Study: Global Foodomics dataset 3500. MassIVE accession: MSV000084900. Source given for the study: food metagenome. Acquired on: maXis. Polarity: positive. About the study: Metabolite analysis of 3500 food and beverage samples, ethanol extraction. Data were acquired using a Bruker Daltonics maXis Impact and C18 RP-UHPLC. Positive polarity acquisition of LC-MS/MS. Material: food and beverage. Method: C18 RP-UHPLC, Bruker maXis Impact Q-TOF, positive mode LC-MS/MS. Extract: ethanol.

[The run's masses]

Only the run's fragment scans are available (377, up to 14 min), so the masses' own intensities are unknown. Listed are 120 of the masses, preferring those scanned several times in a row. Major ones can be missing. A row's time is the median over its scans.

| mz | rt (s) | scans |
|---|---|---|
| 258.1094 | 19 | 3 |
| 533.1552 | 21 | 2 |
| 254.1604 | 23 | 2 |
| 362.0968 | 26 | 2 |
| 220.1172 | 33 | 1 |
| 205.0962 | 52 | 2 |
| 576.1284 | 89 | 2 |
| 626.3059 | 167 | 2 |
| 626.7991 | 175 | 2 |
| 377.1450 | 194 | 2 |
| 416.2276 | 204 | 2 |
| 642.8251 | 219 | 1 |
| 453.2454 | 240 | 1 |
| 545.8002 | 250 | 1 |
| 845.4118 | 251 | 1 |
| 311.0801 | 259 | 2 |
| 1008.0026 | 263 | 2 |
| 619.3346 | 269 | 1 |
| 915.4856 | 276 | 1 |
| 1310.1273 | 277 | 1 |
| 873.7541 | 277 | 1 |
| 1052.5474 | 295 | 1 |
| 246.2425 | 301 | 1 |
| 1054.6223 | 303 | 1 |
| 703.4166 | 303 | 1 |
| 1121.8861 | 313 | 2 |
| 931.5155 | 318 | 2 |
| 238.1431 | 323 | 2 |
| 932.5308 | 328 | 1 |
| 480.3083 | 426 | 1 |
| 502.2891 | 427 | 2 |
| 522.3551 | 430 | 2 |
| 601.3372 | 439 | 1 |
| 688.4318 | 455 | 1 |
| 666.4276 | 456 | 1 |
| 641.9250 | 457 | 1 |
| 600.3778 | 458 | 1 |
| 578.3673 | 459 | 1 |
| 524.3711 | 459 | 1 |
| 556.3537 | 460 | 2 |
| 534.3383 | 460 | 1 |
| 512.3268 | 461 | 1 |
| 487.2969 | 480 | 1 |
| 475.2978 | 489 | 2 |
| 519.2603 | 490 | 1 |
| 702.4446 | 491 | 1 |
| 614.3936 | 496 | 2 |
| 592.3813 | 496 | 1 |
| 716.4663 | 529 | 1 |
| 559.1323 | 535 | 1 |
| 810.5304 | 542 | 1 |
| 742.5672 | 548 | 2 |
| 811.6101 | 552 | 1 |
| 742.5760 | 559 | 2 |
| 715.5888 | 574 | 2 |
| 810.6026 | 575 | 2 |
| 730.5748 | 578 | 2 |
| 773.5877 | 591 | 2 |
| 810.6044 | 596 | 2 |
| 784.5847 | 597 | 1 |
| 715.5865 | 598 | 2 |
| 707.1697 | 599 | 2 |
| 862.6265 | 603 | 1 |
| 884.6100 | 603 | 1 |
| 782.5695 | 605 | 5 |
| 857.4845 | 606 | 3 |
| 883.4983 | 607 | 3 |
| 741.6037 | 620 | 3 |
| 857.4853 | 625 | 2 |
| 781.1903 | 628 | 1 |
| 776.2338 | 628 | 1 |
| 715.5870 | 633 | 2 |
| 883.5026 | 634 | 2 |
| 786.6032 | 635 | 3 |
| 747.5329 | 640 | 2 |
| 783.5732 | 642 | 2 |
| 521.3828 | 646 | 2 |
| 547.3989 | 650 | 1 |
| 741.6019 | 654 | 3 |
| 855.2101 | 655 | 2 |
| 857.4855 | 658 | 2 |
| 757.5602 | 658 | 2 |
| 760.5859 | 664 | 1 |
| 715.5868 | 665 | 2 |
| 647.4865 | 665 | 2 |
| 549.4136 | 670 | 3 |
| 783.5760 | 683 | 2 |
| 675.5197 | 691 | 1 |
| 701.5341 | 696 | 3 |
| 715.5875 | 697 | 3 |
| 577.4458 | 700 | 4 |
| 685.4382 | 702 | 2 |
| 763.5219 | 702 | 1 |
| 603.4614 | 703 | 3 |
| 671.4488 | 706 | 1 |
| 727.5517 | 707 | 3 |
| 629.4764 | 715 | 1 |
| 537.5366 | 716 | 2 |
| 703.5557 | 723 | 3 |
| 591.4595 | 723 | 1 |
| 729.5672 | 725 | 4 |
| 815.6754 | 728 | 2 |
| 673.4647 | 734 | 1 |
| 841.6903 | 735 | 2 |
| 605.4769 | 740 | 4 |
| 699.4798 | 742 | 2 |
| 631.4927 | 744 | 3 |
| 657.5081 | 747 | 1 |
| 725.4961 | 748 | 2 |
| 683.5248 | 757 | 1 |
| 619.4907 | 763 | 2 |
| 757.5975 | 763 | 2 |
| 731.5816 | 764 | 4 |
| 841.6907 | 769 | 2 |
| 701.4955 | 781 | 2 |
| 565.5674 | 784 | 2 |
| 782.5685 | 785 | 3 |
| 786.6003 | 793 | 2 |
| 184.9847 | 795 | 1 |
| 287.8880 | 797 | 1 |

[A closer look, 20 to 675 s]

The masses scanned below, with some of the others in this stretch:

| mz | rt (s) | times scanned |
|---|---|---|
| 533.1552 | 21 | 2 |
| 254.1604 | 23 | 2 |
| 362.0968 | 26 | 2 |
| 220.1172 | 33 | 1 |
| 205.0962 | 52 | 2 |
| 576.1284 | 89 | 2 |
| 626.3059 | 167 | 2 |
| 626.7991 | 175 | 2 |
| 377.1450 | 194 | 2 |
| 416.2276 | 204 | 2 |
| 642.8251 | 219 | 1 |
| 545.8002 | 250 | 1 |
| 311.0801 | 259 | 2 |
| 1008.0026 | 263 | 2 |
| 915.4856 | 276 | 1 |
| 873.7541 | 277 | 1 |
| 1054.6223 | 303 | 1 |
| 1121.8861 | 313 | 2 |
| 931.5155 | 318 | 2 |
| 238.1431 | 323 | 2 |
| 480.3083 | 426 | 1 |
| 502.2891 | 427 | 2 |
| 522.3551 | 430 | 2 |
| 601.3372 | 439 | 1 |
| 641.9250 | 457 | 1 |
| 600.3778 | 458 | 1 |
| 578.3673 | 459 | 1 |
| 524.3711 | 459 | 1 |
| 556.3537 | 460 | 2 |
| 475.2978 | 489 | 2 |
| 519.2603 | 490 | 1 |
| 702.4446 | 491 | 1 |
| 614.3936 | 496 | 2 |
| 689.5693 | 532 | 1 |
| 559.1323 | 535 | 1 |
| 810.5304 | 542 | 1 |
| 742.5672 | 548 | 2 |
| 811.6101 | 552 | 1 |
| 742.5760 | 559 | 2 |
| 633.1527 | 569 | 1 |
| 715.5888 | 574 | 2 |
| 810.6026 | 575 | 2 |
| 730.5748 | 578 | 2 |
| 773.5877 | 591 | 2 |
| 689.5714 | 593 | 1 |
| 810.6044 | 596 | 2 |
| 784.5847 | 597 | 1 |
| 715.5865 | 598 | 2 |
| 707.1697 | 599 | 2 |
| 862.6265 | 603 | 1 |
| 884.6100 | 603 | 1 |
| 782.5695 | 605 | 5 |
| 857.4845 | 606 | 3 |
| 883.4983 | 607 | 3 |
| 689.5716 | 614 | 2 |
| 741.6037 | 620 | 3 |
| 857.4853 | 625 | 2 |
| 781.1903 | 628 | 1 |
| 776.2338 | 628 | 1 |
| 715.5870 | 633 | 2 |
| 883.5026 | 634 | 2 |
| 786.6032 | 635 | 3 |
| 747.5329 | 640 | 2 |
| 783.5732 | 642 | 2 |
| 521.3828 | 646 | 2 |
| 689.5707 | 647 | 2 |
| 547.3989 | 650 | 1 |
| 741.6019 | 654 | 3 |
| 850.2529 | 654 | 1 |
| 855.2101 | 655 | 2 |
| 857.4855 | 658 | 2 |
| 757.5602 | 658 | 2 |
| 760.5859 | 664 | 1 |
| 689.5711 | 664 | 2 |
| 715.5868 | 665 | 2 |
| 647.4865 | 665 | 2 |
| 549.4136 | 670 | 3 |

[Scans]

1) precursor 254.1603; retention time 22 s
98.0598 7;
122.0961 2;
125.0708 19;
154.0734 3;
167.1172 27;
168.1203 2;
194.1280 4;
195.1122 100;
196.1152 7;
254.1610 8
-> Tentatively Verpacamide A, NC(N)=NCCCC1NC(=O)C2CCCN2C1=O or a related isomer (C11H19N5O2, [M+H]+). Confidence 0.59. Likely class: Carboxylic acids and derivatives.
Fragment ions: m/z 98.0598 C5H8NO+ | m/z 125.0708 C6H9N2O+ | m/z 167.1172 C9H15N2O+ loss of C2H5N3O | m/z 194.1280 C10H16N3O+ loss of CH4N2O | m/z 195.1122 C10H15N2O2+ loss of CH5N3 | m/z 254.1610 precursor

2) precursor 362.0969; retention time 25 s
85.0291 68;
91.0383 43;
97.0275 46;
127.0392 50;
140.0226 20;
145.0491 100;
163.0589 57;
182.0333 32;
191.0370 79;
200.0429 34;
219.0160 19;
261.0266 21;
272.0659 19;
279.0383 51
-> Losses from the precursor: C6H10O5 to 200.0429, C6H12O6 to 182.0333. By mass alone: 127.0392 C6H7O3+, 91.0383 C3H7O3+, 85.0291 C4H5O2+. Formula: undetermined. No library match.

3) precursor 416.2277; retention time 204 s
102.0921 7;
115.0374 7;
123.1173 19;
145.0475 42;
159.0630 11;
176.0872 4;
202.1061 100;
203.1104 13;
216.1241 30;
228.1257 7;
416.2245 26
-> C20H34NO8+; most likely C20H33NO8 as [M+H]+. No structure assigned. A better scan would help confirm this. Confidence 0.76.
Fragment ions: m/z 123.1173 C9H15+ | m/z 202.1061 C9H16NO4+ | m/z 416.2245 precursor
Candidates for C20H33NO8 [M+H]+, with the chance of each: 0.10 COC(=O)CCC(=O)OCCN1C(C)(C)CC(OC(=O)CCC(=O)O)CC1(C)C (in silico) | 0.90 other

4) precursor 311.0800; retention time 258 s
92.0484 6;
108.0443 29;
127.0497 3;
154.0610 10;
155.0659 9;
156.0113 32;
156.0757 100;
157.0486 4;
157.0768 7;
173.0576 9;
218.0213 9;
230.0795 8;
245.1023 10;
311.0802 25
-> Likely Sulfadimethoxine, COc1cc(NS(=O)(=O)c2ccc(N)cc2)nc(OC)n1 (C12H14N4O4S, [M+H]+). Confidence 0.79.
Fragment ions: m/z 92.0484 C6H6N+ | m/z 108.0443 C6H6NO+ | m/z 154.0610 C6H8N3O2+ | m/z 156.0113 C6H6NO2S+ | m/z 156.0757 C6H10N3O2+ | m/z 157.0486 C7H9O4+ | m/z 218.0213 C6H8N3O4S+ loss of C6H7N | m/z 245.1023 C12H13N4O2+ loss of H2O2S | m/z 311.0802 precursor
Candidates for C12H14N4O4S [M+H]+, with the chance of each: 0.79 Sulfadimethoxine, COc1cc(NS(=O)(=O)c2ccc(N)cc2)nc(OC)n1 | 0.09 sulphamoprine, COc1cc(OC)nc(NS(=O)(=O)c2ccc(N)cc2)n1 | 0.05 Sulfadoxine, COc1ncnc(NS(=O)(=O)c2ccc(N)cc2)c1OC | 0.07 other

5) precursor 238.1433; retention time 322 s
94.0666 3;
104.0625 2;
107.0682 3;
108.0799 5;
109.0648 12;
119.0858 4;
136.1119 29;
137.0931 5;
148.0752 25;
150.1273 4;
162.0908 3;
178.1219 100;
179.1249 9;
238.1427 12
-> C13H20NO3+; most likely C13H19NO3 as [M+H]+. No structure assigned. Confidence 0.86.
Fragment ions: m/z 108.0799 C7H10N+ | m/z 109.0648 C7H9O+ | m/z 136.1119 C9H14N+ | m/z 148.0752 C9H10NO+ loss of C4H10O2 | m/z 150.1273 C10H16N+ loss of C3H4O3 | m/z 178.1219 C11H16NO+ loss of C2H4O2 | m/z 238.1427 precursor

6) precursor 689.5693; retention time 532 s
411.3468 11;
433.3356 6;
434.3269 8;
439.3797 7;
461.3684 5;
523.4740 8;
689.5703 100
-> Ion formula C41H78NaO6+; adduct and structure open. A better scan would help confirm this.

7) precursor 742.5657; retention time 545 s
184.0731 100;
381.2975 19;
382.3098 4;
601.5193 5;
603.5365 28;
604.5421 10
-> Tentative formulas, best first: C42H82NO5P2+, score 0.24. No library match.

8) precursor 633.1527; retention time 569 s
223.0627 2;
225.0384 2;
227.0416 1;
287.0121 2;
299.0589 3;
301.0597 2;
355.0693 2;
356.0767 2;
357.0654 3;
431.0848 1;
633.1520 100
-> Reads as siloxane background ion. Confidence 0.95.

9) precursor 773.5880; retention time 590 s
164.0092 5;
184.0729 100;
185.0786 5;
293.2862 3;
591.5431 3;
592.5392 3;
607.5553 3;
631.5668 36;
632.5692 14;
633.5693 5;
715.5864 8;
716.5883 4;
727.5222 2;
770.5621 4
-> Ion formula C43H83NO8P+; adduct and structure open. Confidence 0.96. Likely class: Glycerophospholipids. What was isolated is the M+1 isotope of that ion.

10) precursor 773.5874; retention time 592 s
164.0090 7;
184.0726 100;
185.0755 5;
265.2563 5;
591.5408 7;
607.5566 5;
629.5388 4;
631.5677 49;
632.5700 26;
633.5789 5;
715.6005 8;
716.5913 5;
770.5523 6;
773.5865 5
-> Ion formula probably C43H83NO8P+. What was isolated is the M+1 isotope of that ion. Confidence 0.89.

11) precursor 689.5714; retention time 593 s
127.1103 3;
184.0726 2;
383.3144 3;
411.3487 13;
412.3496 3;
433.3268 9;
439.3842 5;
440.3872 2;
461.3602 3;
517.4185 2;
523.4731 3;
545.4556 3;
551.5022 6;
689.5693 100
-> Ion formula C41H78NaO6+; adduct and structure open. Confidence 0.98. Likely class: Glycerolipids.
Fragment ions: m/z 127.1103 C8H15O+ | m/z 383.3144 C23H43O4+ | m/z 433.3268 C25H46NaO4+ | m/z 461.3602 C27H50NaO4+ | m/z 517.4185 C31H58NaO4+ | m/z 523.4731 C33H63O4+ | m/z 551.5022 C35H67O4+ | m/z 689.5693 precursor

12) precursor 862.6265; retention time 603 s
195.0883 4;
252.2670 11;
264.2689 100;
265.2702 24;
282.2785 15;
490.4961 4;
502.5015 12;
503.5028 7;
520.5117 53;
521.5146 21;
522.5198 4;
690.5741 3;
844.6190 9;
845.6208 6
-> Lipid Hex2Cer 18:1;O2/16:0 (C46H87NO13, [M+H]+), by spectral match. Double-bond positions are not determined.
Fragment ions: m/z 252.2670 C17H34N+ | m/z 264.2689 C18H34N+ | m/z 282.2785 C18H36NO+ | m/z 490.4961 C33H64NO+

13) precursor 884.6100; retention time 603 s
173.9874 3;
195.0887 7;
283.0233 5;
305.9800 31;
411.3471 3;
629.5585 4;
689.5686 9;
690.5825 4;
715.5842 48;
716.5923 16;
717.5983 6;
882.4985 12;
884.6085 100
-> Appears at about the same time as scan 12, and the two masses fit one molecule, C46H87NO13, as [M+H]+ there and [M+Na]+ here. Probably Hex2Cer 34:1;O2, C46H87NO13, as [M+Na]+. A better scan would help confirm this. Confidence 0.72.
Fragment ions: m/z 195.0887 C10H13NO3+• | m/z 305.9800 C7H7NaO12+• | m/z 690.5825 C39H80NO8+ | m/z 884.6085 precursor

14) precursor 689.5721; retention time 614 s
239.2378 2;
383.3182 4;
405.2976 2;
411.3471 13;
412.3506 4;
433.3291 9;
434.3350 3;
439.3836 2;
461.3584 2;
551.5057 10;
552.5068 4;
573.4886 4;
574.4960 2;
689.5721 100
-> Formula: undetermined. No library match.

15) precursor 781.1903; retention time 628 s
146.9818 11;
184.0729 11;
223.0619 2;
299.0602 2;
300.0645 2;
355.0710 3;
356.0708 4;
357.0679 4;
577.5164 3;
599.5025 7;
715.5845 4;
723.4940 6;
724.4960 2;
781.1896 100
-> Reads as siloxane background ion. A better scan would help confirm this. Confidence 0.93.

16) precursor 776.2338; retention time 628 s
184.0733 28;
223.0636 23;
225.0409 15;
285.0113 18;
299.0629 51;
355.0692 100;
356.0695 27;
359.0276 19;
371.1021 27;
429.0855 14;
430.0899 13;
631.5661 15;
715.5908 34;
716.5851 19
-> Reads as siloxane background ion. Confidence 0.95.

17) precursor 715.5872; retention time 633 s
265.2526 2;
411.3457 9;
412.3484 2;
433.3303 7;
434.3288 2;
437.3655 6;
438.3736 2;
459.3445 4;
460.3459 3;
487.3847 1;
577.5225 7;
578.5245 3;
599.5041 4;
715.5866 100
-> Ion formula probably C43H80NaO6+. A better scan would help confirm this.

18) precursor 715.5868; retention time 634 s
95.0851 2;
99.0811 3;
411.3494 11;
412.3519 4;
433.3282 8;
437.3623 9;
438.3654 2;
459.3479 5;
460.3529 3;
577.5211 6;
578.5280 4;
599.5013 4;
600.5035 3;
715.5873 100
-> By mass alone: 99.0811 C6H11O+, 95.0851 C7H11+. Formula: undetermined. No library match.

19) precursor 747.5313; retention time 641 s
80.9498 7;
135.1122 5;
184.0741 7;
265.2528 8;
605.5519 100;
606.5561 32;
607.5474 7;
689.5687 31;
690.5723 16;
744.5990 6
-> Ion formula probably C42H77NaO7P+. Another ion of the same compound would help confirm this.

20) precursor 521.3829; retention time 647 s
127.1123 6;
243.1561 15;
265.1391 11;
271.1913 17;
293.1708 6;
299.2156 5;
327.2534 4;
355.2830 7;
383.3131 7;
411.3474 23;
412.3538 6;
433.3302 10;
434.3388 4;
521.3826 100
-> Ion formula probably C29H54NaO6+.
Fragment ions: m/z 243.1561 C11H24NaO4+ | m/z 265.1391 C13H22NaO4+ | m/z 293.1708 C15H26NaO4+ | m/z 327.2534 C19H35O4+ | m/z 355.2830 C21H39O4+ | m/z 411.3474 C25H47O4+ | m/z 433.3302 C27H45O4+ | m/z 434.3388 C27H46O4+• | m/z 521.3826 precursor

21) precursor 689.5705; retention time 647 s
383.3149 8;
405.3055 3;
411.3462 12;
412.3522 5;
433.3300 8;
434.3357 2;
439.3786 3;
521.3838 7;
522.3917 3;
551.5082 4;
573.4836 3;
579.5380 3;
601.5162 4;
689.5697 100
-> C41H78NaO6+; most likely C41H78O6 as [M+Na]+. No structure assigned. A better scan would help confirm this. Confidence 0.90.
Fragment ions: m/z 383.3149 C23H43O4+ | m/z 411.3462 C25H47O4+ | m/z 439.3786 C27H51O4+ | m/z 573.4836 C35H66NaO4+ | m/z 689.5697 precursor

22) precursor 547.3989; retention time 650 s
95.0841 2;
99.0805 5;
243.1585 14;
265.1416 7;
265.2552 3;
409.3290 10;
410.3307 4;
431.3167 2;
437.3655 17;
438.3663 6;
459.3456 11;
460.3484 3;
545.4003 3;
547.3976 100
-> Ion formula C31H56NaO6+; adduct and structure open. Confidence 0.99.
Fragment ions: m/z 95.0841 C7H11+ | m/z 99.0805 C6H11O+ | m/z 243.1585 C13H23O4+ | m/z 265.1416 C15H21O4+ | m/z 459.3456 C29H47O4+ | m/z 547.3976 precursor

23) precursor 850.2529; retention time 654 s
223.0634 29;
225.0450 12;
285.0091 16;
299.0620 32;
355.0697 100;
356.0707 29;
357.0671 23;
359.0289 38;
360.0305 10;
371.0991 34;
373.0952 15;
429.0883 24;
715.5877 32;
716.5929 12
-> Reads as siloxane background ion. Confidence 0.95.

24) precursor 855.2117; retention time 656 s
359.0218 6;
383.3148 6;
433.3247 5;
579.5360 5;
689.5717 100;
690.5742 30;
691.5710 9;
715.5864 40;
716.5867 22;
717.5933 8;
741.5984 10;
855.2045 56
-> Reads as siloxane background ion. A better scan would help confirm this. Confidence 0.93.

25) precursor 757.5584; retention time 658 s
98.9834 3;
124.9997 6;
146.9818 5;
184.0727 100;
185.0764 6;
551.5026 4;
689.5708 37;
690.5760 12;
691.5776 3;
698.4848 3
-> Ion formula probably C42H79NO8P+. What was isolated is the M+1 isotope of that ion. Confidence 0.51.

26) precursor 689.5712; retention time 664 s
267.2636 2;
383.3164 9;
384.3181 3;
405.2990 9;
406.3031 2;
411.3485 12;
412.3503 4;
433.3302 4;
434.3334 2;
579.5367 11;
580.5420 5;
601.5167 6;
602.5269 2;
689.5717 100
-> Formula: undetermined. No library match.

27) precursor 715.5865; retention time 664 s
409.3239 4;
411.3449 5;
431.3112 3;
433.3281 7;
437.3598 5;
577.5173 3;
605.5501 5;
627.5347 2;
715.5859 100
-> C43H80NaO6+; most likely C43H80O6 as [M+Na]+. No structure assigned. Confidence 0.90. Likely class: Glycerolipids. A better scan would help confirm this.
Fragment ions: m/z 431.3112 C25H44NaO4+ | m/z 605.5501 C39H73O4+ | m/z 627.5347 C41H71O4+ | m/z 715.5859 precursor

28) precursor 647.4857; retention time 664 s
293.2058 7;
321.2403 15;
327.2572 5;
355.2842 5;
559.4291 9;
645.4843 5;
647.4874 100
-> Ion formula probably C37H68NaO7+. Confidence 0.76.
Fragment ions: m/z 293.2058 C16H30NaO3+ | m/z 355.2842 C21H39O4+ | m/z 559.4291 C33H60NaO5+ loss of C4H8O2

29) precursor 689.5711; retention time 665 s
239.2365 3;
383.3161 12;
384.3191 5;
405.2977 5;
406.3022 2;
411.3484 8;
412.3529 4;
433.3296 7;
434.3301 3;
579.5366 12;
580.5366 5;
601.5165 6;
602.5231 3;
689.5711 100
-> Ion formula C41H78NaO6+; adduct and structure open. Confidence 0.99.
Fragment ions: m/z 239.2365 C16H31O+ | m/z 383.3161 C23H43O4+ | m/z 405.2977 C23H42NaO4+ | m/z 433.3296 C25H46NaO4+ | m/z 689.5711 precursor

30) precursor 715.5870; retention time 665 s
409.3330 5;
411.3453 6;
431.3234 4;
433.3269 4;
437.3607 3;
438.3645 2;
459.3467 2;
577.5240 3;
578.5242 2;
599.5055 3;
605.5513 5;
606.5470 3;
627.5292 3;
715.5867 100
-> C43H80NaO6+; most likely C43H80O6 as [M+Na]+. No structure assigned. Confidence 0.92. Likely class: Glycerolipids. A better scan would help confirm this.
Fragment ions: m/z 605.5513 C39H73O4+ | m/z 715.5867 precursor

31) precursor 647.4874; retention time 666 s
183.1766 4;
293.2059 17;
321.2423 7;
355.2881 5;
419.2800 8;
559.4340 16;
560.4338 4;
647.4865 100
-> Ion formula probably C37H68NaO7+.
Fragment ions: m/z 293.2059 C16H30NaO3+ | m/z 321.2423 C20H33O3+ | m/z 647.4865 precursor

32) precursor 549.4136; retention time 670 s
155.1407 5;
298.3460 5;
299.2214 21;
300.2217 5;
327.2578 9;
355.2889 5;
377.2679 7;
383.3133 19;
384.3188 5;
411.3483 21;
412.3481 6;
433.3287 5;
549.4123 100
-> Ion formula C31H58NaO6+; adduct and structure open. A better scan would help confirm this.

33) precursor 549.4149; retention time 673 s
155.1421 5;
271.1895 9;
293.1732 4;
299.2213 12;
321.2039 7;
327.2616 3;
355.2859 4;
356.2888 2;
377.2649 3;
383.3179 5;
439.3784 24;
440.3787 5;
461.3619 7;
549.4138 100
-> Ion formula probably C31H58NaO6+.
Fragment ions: m/z 155.1421 C10H19O+ | m/z 271.1895 C15H27O4+ | m/z 293.1732 C17H25O4+ | m/z 299.2213 C17H31O4+ | m/z 321.2039 C17H30NaO4+ | m/z 377.2649 C21H38NaO4+ | m/z 439.3784 C27H51O4+ | m/z 461.3619 C29H49O4+ | m/z 549.4138 precursor

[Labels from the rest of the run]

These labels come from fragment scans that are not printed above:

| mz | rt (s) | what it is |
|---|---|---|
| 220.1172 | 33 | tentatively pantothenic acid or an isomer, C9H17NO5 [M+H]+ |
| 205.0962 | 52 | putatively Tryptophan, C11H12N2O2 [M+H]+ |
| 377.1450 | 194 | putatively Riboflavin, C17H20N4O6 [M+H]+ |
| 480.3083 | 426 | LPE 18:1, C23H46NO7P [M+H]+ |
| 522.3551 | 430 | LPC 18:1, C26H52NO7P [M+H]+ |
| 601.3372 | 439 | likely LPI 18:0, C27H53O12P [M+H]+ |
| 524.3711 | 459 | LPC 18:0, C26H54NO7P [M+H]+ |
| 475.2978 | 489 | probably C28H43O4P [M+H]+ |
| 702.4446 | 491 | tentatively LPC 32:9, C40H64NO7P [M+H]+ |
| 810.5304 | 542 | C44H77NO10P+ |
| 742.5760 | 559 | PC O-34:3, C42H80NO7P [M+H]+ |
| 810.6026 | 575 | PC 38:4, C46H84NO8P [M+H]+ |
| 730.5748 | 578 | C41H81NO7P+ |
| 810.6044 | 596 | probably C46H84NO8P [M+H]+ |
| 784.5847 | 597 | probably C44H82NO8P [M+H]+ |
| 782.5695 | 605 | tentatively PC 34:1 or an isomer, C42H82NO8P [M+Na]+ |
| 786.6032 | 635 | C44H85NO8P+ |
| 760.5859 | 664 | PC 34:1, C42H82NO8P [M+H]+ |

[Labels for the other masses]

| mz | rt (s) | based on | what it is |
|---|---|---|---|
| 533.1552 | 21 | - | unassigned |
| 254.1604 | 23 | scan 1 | tentatively Verpacamide A or an isomer, C11H19N5O2 [M+H]+ |
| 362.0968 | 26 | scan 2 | unassigned |
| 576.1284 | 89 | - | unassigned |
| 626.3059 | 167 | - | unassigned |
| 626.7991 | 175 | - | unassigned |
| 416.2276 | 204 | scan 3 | probably C20H33NO8 [M+H]+ |
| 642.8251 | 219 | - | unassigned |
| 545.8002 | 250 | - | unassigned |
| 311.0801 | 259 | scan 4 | likely Sulfadimethoxine, C12H14N4O4S [M+H]+, often an added standard |
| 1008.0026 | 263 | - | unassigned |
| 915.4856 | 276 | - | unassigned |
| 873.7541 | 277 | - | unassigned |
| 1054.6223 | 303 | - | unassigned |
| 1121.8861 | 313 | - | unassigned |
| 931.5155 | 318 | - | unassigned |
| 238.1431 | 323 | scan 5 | probably C13H19NO3 [M+H]+ |
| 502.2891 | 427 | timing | probably [M+Na]+ of the molecule that gives 480.3083 (LPE 18:1) |
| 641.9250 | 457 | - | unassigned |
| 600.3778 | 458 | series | likely an ethoxylated polymer, one of a series 44.026 Da apart in neutral mass |
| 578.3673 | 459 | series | likely an ethoxylated polymer, one of a series 44.026 Da apart in neutral mass |
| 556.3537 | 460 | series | likely an ethoxylated polymer, one of a series 44.026 Da apart in neutral mass |
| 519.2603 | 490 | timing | probably [M+2Na-H]+ of the molecule that gives 475.2978 (C28H43O4P) |
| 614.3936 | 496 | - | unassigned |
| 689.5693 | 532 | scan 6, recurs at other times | probably C41H78NaO6+ (perhaps background, or a peak's tail) |
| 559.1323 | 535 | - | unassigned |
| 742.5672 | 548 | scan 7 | unassigned |
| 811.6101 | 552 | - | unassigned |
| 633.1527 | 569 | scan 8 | probably a siloxane background ion |
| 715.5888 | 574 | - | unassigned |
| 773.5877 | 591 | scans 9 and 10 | perhaps an isotope peak of C43H83NO8P+ |
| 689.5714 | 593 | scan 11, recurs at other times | C41H78NaO6+ (perhaps background, or a peak's tail) |
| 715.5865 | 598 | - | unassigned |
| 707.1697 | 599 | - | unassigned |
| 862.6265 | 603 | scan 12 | putatively Hex2Cer 18:1;O2/16:0, C46H87NO13 [M+H]+ |
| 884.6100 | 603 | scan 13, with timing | probably [M+Na]+ of the molecule that gives 862.6265 (putatively Hex2Cer 18:1;O2/16:0) |
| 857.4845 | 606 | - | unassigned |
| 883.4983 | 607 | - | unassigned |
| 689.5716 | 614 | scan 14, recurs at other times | unassigned (perhaps background, or a peak's tail) |
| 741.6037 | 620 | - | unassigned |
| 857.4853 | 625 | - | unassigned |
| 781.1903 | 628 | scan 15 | probably a siloxane background ion |
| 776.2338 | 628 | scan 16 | probably a siloxane background ion |
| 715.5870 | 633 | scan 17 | tentatively C43H80NaO6+ |
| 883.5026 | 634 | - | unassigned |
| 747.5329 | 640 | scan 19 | tentatively C42H77NaO7P+ |
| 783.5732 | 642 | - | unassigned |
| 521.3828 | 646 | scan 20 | tentatively C29H54NaO6+ |
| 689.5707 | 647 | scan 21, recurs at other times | probably C41H78O6 [M+Na]+ (perhaps background, or a peak's tail) |
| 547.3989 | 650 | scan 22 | C31H56NaO6+ |
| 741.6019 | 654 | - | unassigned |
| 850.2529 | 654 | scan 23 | probably a siloxane background ion |
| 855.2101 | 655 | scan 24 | probably a siloxane background ion |
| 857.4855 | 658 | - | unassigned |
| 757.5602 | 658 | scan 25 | perhaps an isotope peak of C42H79NO8P+ |
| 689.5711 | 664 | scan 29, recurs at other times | C41H78NaO6+ (perhaps background, or a peak's tail) |
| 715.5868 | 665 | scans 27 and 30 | probably C43H80O6 [M+Na]+ |
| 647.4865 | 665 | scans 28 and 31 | tentatively C37H68NaO7+ |
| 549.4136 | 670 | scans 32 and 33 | probably C31H58NaO6+ |

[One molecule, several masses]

- At 426 s, 2 masses probably come from one molecule, LPE 18:1 (C23H46NO7P): 480.3083 [M+H]+ and 502.2891 [M+Na]+.
- At 489 s, 2 masses probably come from one molecule, C28H43O4P: 475.2978 [M+H]+ and 519.2603 [M+2Na-H]+.
- At 603 s, 2 masses probably come from one molecule, putatively Hex2Cer 18:1;O2/16:0 (C46H87NO13): 862.6265 [M+H]+ and 884.6100 [M+Na]+.